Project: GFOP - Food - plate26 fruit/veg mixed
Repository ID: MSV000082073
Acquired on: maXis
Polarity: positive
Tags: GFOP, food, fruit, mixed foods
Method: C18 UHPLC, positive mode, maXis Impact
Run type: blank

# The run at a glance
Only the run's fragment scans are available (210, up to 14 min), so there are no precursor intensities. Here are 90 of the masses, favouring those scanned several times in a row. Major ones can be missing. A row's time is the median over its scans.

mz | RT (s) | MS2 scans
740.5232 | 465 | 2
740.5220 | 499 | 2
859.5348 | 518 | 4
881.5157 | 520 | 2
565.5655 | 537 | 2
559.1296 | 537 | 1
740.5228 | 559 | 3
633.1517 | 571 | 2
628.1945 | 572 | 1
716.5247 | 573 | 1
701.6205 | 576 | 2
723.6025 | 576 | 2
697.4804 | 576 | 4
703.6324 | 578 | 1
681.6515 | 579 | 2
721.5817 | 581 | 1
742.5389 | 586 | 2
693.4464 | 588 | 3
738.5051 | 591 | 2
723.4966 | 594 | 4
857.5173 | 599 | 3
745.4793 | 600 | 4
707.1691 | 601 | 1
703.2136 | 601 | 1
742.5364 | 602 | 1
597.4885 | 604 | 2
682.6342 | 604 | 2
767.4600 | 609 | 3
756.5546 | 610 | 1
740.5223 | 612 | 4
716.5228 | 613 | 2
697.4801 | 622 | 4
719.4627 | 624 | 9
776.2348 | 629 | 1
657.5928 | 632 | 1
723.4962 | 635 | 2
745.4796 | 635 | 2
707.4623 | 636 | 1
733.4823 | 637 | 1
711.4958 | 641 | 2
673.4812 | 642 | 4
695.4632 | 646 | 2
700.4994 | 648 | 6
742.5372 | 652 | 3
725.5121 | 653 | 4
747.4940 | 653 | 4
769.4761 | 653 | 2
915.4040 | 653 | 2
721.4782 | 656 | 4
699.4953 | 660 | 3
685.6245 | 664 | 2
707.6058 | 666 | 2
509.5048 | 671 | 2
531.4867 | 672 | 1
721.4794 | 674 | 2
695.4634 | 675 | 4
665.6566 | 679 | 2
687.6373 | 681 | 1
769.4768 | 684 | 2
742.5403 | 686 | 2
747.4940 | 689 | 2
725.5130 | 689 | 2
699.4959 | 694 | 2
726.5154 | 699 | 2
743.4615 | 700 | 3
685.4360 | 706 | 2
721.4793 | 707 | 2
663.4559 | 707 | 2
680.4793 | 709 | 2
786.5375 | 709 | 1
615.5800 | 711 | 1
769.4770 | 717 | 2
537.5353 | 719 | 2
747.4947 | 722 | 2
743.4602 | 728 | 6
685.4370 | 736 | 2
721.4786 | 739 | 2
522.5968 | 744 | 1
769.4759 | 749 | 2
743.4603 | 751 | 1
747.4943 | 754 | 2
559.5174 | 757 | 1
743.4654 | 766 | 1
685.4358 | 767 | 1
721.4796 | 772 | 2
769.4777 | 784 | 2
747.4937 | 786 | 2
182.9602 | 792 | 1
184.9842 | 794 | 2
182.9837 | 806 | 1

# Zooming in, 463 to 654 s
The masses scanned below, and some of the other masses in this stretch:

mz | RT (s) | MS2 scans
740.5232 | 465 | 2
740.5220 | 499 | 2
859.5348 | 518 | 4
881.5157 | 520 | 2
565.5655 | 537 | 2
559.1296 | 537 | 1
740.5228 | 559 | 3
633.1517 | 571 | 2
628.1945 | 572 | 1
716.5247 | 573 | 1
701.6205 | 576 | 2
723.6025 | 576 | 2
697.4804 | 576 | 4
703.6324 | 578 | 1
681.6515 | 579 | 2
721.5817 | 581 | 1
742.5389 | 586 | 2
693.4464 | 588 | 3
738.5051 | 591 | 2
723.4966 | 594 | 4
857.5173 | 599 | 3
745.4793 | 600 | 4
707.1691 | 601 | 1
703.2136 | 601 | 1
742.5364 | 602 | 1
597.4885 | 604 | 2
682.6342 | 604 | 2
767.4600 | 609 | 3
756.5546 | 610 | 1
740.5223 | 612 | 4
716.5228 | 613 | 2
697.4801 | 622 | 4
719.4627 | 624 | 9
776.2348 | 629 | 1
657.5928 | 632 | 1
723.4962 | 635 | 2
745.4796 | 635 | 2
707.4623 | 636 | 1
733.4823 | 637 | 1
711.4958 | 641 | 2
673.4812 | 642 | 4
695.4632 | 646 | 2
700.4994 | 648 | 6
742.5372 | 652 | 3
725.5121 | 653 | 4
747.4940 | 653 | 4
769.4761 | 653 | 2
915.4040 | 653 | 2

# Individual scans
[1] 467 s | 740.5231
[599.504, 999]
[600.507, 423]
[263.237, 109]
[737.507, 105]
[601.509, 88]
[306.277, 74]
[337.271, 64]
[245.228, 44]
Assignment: Fragments are those of a phosphatidylethanolamine. Mass fits PE 36:4, C41H74NO8P, as [M+H]+.

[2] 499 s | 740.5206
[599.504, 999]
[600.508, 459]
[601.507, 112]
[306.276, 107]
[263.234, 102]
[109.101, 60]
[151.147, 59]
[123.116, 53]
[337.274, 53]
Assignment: Lipid: PE 36:4 (C41H74NO8P, [M+H]+).

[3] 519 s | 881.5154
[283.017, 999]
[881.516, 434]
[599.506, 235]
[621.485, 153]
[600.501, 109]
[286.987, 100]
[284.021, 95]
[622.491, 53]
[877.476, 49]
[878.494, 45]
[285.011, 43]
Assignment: C45H79NaO13P+; most likely C45H79O13P as [M+Na]+. No structure assigned. (p = 0.98) Class: Glycerophospholipids.

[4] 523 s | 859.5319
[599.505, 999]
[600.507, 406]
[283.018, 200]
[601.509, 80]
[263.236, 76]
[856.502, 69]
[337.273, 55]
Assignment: Comes out with scan 3, and the two masses fit one molecule, C45H79O13P, as [M+Na]+ there and [M+H]+ here. Tentatively the lipid PI 36:4 (C45H79O13P, [M+H]+). (p = 0.60)

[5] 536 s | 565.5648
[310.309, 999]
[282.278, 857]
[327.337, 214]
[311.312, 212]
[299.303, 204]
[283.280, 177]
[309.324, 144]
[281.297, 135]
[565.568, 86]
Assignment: C36H73N2O2+; most likely C36H72N2O2 as [M+H]+. No structure assigned. (p = 0.99). Class: Fatty Acyls.
Possible structures for C36H72N2O2 [M+H]+ (probability):
N-[2-(hexadecanoylamino)ethyl]octadecanamide, CCCCCCCCCCCCCCCCCC(=O)NCCNC(=O)CCCCCCCCCCCCCCC: 0.52
not listed: 0.48

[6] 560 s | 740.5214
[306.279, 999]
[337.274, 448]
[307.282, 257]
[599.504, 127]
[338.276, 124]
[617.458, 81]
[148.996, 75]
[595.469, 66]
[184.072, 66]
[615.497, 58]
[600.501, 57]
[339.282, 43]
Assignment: Ion formula C41H75NO8P+; adduct and structure open. (p = 1.00) Class: Glycerophospholipids.

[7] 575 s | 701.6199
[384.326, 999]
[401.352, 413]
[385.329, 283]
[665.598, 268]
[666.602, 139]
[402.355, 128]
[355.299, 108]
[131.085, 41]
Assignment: Losses from the precursor: 2 H2O to 665.598. Best ion formula, uncertain: C44H81N2O4+. (p = 0.67). Class: Fatty Acyls.
Possible structures for C44H80N2O4 [M+H]+ (probability):
CCCCCCC(O)CCCCCCCCCCC(=O)NCc1cccc(CNC(=O)CCCCCCCCCCC(O)CCCCCC)c1: 0.28
CCCCCCC(O)CCCCCCCCCCC(=O)NCc1ccc(CNC(=O)CCCCCCCCCCC(O)CCCCCC)cc1: 0.17
CCCCCCCC(O)CCCCCCCCCC(=O)NCc1cccc(CNC(=O)CCCCCCCCCC(O)CCCCCCC)c1: 0.03
not listed: 0.52

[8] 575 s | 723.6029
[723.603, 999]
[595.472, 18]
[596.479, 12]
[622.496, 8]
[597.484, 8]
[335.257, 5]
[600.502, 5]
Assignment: C44H80N2NaO4+; most likely C44H80N2O4 as [M+Na]+. No structure assigned. Another ion of the same compound would help confirm this. (p = 0.71)

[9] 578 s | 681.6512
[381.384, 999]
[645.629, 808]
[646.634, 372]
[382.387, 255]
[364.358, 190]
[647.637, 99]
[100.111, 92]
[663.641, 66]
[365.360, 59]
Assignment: Losses from the precursor: 2 H2O to 645.629. Tentatively CCCCCCC(O)CCCCCCCCCCC(=O)NCCCCCCNC(=O)CCCCCCCCCCC(O)CCCCCC or a related isomer (C42H84N2O4, [M+H]+). (p = 0.51) Class: Fatty Acyls.

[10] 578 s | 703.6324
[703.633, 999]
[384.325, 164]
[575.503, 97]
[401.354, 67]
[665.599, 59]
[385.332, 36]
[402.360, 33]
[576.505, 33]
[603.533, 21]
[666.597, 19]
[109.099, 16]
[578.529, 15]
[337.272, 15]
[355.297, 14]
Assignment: Elutes with scan 9, and together they fit one molecule, C42H84N2O4, as [M+H]+ there and [M+Na]+ here. From this scan alone: Tentatively CCCCCCCCC=CCCCCCCCC(=O)OCC(CN1CCN(C)CC1)OC(=O)CCCCCCCC=CCCCCCCCC or a related isomer (C44H82N2O4, [M+H]+). This scan alone may not settle the call. (p = 0.63)

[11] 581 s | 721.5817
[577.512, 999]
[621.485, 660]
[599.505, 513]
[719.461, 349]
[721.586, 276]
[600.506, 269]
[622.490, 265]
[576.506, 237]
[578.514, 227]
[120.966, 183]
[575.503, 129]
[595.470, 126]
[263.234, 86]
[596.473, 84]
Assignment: Best ion formula, uncertain: C39H82N2O7P+. This scan alone may not settle the call.

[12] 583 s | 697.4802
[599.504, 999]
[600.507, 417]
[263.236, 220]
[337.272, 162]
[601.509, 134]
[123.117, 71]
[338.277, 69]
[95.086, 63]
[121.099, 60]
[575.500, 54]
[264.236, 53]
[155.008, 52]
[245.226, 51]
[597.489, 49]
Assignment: C39H70O8P+; most likely C39H69O8P as [M+H]+. No structure assigned. (p = 0.97) Class: Glycerophospholipids.

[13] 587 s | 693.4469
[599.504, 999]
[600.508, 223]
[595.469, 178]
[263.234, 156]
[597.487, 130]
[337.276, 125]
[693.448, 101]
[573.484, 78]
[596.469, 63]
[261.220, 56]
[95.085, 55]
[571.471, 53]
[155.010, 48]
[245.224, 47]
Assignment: Losses from the precursor: H3PO4 to 595.469. Best ion formula, uncertain: C37H67NaO8P+. Some main peaks are unassigned, so the spectrum may be mixed.

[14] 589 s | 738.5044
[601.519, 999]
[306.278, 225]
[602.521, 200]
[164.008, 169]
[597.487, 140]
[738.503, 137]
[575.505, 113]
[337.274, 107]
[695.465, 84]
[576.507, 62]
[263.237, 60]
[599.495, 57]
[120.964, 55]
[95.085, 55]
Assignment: Losses from the precursor: C2H8NO4P to 597.487. C39H74NNaO8P+; most likely C39H74NO8P as [M+Na]+. No structure assigned. (p = 0.84) Class: Glycerophospholipids.

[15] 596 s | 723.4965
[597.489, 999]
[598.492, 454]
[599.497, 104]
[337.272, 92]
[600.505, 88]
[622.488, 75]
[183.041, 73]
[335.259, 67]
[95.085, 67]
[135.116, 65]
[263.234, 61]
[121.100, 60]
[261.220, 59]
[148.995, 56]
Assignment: C41H72O8P+; most likely C41H71O8P as [M+H]+. No structure assigned. (p = 0.99)

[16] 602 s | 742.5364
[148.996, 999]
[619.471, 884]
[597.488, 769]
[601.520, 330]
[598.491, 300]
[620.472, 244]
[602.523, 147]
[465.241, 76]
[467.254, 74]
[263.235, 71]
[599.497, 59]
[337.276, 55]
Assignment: [M+H]+ of PE 36:3, C41H76NO8P (rule-based lipid annotation).

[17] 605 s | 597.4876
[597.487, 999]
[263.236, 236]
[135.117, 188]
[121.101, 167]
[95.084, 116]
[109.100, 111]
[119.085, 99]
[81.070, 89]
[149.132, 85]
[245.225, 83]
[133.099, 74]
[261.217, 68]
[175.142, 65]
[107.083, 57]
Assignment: Best ion formula, uncertain: C39H65O4+. (p = 0.68)

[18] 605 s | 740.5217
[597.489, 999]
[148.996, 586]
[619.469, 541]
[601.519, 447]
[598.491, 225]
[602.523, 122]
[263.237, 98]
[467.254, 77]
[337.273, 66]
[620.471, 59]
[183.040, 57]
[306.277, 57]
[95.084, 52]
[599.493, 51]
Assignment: Best ion formula, uncertain: C41H75NO8P+. (p = 0.88) Class: Glycerophospholipids.

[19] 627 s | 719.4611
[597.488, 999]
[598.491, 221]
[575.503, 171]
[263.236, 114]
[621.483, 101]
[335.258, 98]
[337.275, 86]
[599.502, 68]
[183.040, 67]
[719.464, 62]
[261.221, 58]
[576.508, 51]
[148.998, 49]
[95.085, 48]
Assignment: Losses from the precursor: H3PO4 to 621.483. Best ion formula, uncertain: C39H69NaO8P+. (p = 0.68)

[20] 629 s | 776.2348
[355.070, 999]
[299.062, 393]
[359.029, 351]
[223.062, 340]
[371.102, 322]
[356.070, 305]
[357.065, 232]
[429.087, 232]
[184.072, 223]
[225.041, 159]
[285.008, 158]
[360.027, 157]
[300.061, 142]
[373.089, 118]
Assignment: Reads as siloxane background ion. (p = 0.95)

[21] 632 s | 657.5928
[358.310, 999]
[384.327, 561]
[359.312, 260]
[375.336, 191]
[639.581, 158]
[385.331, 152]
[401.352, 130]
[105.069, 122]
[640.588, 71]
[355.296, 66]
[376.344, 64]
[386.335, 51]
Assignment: Losses from the precursor: H2O to 639.581. Best ion formula, uncertain: C42H77N2O3+. (p = 0.61)

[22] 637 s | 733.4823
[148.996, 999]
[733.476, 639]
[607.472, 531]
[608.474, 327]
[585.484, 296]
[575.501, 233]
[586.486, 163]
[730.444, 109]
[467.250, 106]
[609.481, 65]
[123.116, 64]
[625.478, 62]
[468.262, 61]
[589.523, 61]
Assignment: Tentatively CCC=CCC=CCC=CCCCCCCCCCC(=O)OC(COC(=O)CCCCCCCC=CCCCCC)COP(=O)(O)OCC or a related isomer (C40H71O8P, [M+Na]+). Another ion of the same compound would help confirm this. (p = 0.51)

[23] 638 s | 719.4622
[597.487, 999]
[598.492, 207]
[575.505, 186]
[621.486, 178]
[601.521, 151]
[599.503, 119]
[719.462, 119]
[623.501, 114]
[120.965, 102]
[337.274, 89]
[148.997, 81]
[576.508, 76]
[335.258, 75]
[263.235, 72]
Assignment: Losses from the precursor: H3PO4 to 621.486. Best ion formula, uncertain: C39H69NaO8P+. (p = 0.68)

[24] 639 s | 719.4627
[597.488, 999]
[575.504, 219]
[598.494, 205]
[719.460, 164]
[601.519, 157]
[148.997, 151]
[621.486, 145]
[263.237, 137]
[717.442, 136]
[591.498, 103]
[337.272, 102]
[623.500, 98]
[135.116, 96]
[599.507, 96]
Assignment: Losses from the precursor: H3PO4 to 621.486. Best ion formula, uncertain: C39H69NaO8P+. (p = 0.68)

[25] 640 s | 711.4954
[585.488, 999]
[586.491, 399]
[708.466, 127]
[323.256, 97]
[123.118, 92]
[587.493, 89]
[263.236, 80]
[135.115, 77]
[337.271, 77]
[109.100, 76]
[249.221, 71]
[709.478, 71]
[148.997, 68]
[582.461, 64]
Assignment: Appears at about the same time as scan 22, and the two masses fit one molecule, C40H71O8P, as [M+Na]+ there and [M+H]+ here. Tentatively CCC=CCC=CCC=CCCCCCCCCCC(=O)OC(COC(=O)CCCCCCCC=CCCCCC)COP(=O)(O)OCC or a related isomer (C40H71O8P, [M+H]+). (p = 0.52) Class: Glycerophospholipids.

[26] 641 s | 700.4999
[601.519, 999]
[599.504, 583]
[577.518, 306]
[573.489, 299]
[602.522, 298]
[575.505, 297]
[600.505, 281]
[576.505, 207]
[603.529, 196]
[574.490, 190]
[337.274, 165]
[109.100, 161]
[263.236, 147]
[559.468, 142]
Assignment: Formula: undetermined. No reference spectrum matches.

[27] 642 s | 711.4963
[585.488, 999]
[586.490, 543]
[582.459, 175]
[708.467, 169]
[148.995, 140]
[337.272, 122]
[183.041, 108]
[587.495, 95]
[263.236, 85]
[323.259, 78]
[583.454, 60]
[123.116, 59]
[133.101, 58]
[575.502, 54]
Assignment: Appears at about the same time as scan 22, and together they fit one molecule, C40H71O8P, as [M+Na]+ there and [M+H]+ here. Tentatively CCC=CCC=CCC=CCCCCCCCCCC(=O)OC(COC(=O)CCCCCCCC=CCCCCC)COP(=O)(O)OCC or a related isomer (C40H71O8P, [M+H]+). (p = 0.52) Class: Glycerophospholipids.

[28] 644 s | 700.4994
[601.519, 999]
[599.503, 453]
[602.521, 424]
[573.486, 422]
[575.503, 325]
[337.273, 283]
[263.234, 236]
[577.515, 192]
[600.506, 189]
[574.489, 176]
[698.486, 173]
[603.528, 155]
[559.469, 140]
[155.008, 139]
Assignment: Formula: undetermined. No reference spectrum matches.

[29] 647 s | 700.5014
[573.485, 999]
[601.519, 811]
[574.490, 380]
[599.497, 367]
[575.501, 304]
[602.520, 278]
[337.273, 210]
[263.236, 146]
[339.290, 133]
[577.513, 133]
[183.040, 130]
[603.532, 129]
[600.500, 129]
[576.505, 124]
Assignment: Formula: undetermined. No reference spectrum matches.

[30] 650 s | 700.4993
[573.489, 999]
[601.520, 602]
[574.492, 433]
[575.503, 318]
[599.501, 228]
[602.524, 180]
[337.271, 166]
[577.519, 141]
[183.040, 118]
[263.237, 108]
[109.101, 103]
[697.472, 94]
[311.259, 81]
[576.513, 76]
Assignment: Formula: undetermined. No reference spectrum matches.

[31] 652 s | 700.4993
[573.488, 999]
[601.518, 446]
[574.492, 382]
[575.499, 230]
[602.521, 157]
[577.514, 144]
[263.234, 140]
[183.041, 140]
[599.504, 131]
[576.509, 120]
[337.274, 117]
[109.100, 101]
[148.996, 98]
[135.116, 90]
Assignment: Tentatively CCCCCC=CCCCCCCCC(=O)OCC(COP(=O)(O)OCC)OC(=O)CCCCCCCC=CCC=CCCCCCC or a related isomer (C39H71O8P, [M+H]+). (p = 0.52) Class: Glycerophospholipids. The selected precursor is its M+1 isotope peak.

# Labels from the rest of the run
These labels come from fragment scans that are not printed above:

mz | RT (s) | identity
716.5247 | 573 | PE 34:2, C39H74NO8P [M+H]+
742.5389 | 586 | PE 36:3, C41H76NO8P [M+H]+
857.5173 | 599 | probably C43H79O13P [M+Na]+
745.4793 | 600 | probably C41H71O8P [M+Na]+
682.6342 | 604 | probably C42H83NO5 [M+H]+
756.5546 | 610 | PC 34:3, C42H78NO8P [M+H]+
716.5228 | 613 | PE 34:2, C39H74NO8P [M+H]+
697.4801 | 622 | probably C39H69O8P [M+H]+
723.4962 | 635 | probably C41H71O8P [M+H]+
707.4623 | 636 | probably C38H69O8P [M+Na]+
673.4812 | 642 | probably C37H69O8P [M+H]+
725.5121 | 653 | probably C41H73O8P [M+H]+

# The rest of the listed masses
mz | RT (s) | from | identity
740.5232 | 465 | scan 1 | PE 36:4, C41H74NO8P [M+H]+
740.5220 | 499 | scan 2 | PE 36:4, C41H74NO8P [M+H]+
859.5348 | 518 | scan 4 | tentatively PI 36:4, C45H79O13P [M+H]+
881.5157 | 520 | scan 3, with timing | probably [M+Na]+ of the molecule that gives 859.5348 (tentatively PI 36:4)
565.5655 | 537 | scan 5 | probably C36H72N2O2 [M+H]+
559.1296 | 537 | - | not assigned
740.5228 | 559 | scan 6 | C41H75NO8P+
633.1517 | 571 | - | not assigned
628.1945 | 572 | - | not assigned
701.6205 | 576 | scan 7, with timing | probably [M+H]+ of the molecule that gives 723.6025 (C44H80N2O4)
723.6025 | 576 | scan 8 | probably C44H80N2O4 [M+Na]+
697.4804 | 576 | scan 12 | probably C39H69O8P [M+H]+
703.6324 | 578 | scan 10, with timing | tentatively CCCCCCCCC=CCCCCCCCC(=O)OCC(CN1CCN(C)CC1)OC(=O)CCCCCCCC=CCCCCCCCC or an isomer, C44H82N2O4 [M+H]+, though it may just be [M+Na]+ of the molecule that gives 681.6515 (C42H84N2O4), usually a lab contaminant
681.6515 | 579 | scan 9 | tentatively CCCCCCC(O)CCCCCCCCCCC(=O)NCCCCCCNC(=O)CCCCCCCCCCC(O)CCCCCC or an isomer, C42H84N2O4 [M+H]+, usually a lab contaminant
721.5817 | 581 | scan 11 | tentatively C39H82N2O7P+
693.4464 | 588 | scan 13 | tentatively C37H67NaO8P+ (the spectrum may be mixed)
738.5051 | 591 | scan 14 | probably C39H74NO8P [M+Na]+
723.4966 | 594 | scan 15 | probably C41H71O8P [M+H]+
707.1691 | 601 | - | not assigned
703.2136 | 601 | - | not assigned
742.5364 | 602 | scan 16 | PE 36:3, C41H76NO8P [M+H]+
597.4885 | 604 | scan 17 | tentatively C39H65O4+
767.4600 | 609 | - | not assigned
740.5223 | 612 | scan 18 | tentatively C41H75NO8P+
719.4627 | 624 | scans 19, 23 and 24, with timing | probably [M+Na]+ of the molecule that gives 697.4801 (C39H69O8P)
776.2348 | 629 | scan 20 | probably a siloxane background ion
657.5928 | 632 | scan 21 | tentatively C42H77N2O3+
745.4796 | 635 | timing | probably [M+Na]+ of the molecule that gives 723.4962 (C41H71O8P)
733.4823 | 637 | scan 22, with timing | probably [M+Na]+ of the molecule that gives 711.4958 (C40H71O8P)
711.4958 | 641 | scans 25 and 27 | tentatively CCC=CCC=CCC=CCCCCCCCCCC(=O)OC(COC(=O)CCCCCCCC=CCCCCC)COP(=O)(O)OCC or an isomer, C40H71O8P [M+H]+
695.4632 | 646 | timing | probably [M+Na]+ of the molecule that gives 673.4812 (C37H69O8P)
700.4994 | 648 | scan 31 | perhaps an isotope peak of C39H72O8P+
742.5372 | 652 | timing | probably [M+NH4]+ of the molecule that gives 725.5121 (C41H73O8P)
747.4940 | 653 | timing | probably [M+Na]+ of the molecule that gives 725.5121 (C41H73O8P)
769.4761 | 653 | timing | probably [M+2Na-H]+ of the molecule that gives 725.5121 (C41H73O8P)
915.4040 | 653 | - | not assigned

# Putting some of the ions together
- At 518 s, 2 masses probably come from one molecule, tentatively PI 36:4 (C45H79O13P): 859.5348 [M+H]+ and 881.5157 [M+Na]+.
- At 576 s, 2 masses probably come from one molecule, C44H80N2O4: 723.6025 [M+Na]+ and 701.6205 [M+H]+.
- At 622 s, 2 masses probably come from one molecule, C39H69O8P: 697.4801 [M+H]+ and 719.4627 [M+Na]+.
- At 635 s, 2 masses probably come from one molecule, C41H71O8P: 723.4962 [M+H]+ and 745.4796 [M+Na]+.
- At 641 s, 2 masses probably come from one molecule, tentatively CCC=CCC=CCC=CCCCCCCCCCC(=O)OC(COC(=O)CCCCCCCC=CCCCCC)COP(=O)(O)OCC or an isomer (C40H71O8P): 711.4958 [M+H]+ and 733.4823 [M+Na]+.
- At 642 s, 2 masses probably come from one molecule, C37H69O8P: 673.4812 [M+H]+ and 695.4632 [M+Na]+.
- At 653 s, 4 masses probably come from one molecule, C41H73O8P: 725.5121 [M+H]+, 747.4940 [M+Na]+, 742.5372 [M+NH4]+ and 769.4761 [M+2Na-H]+.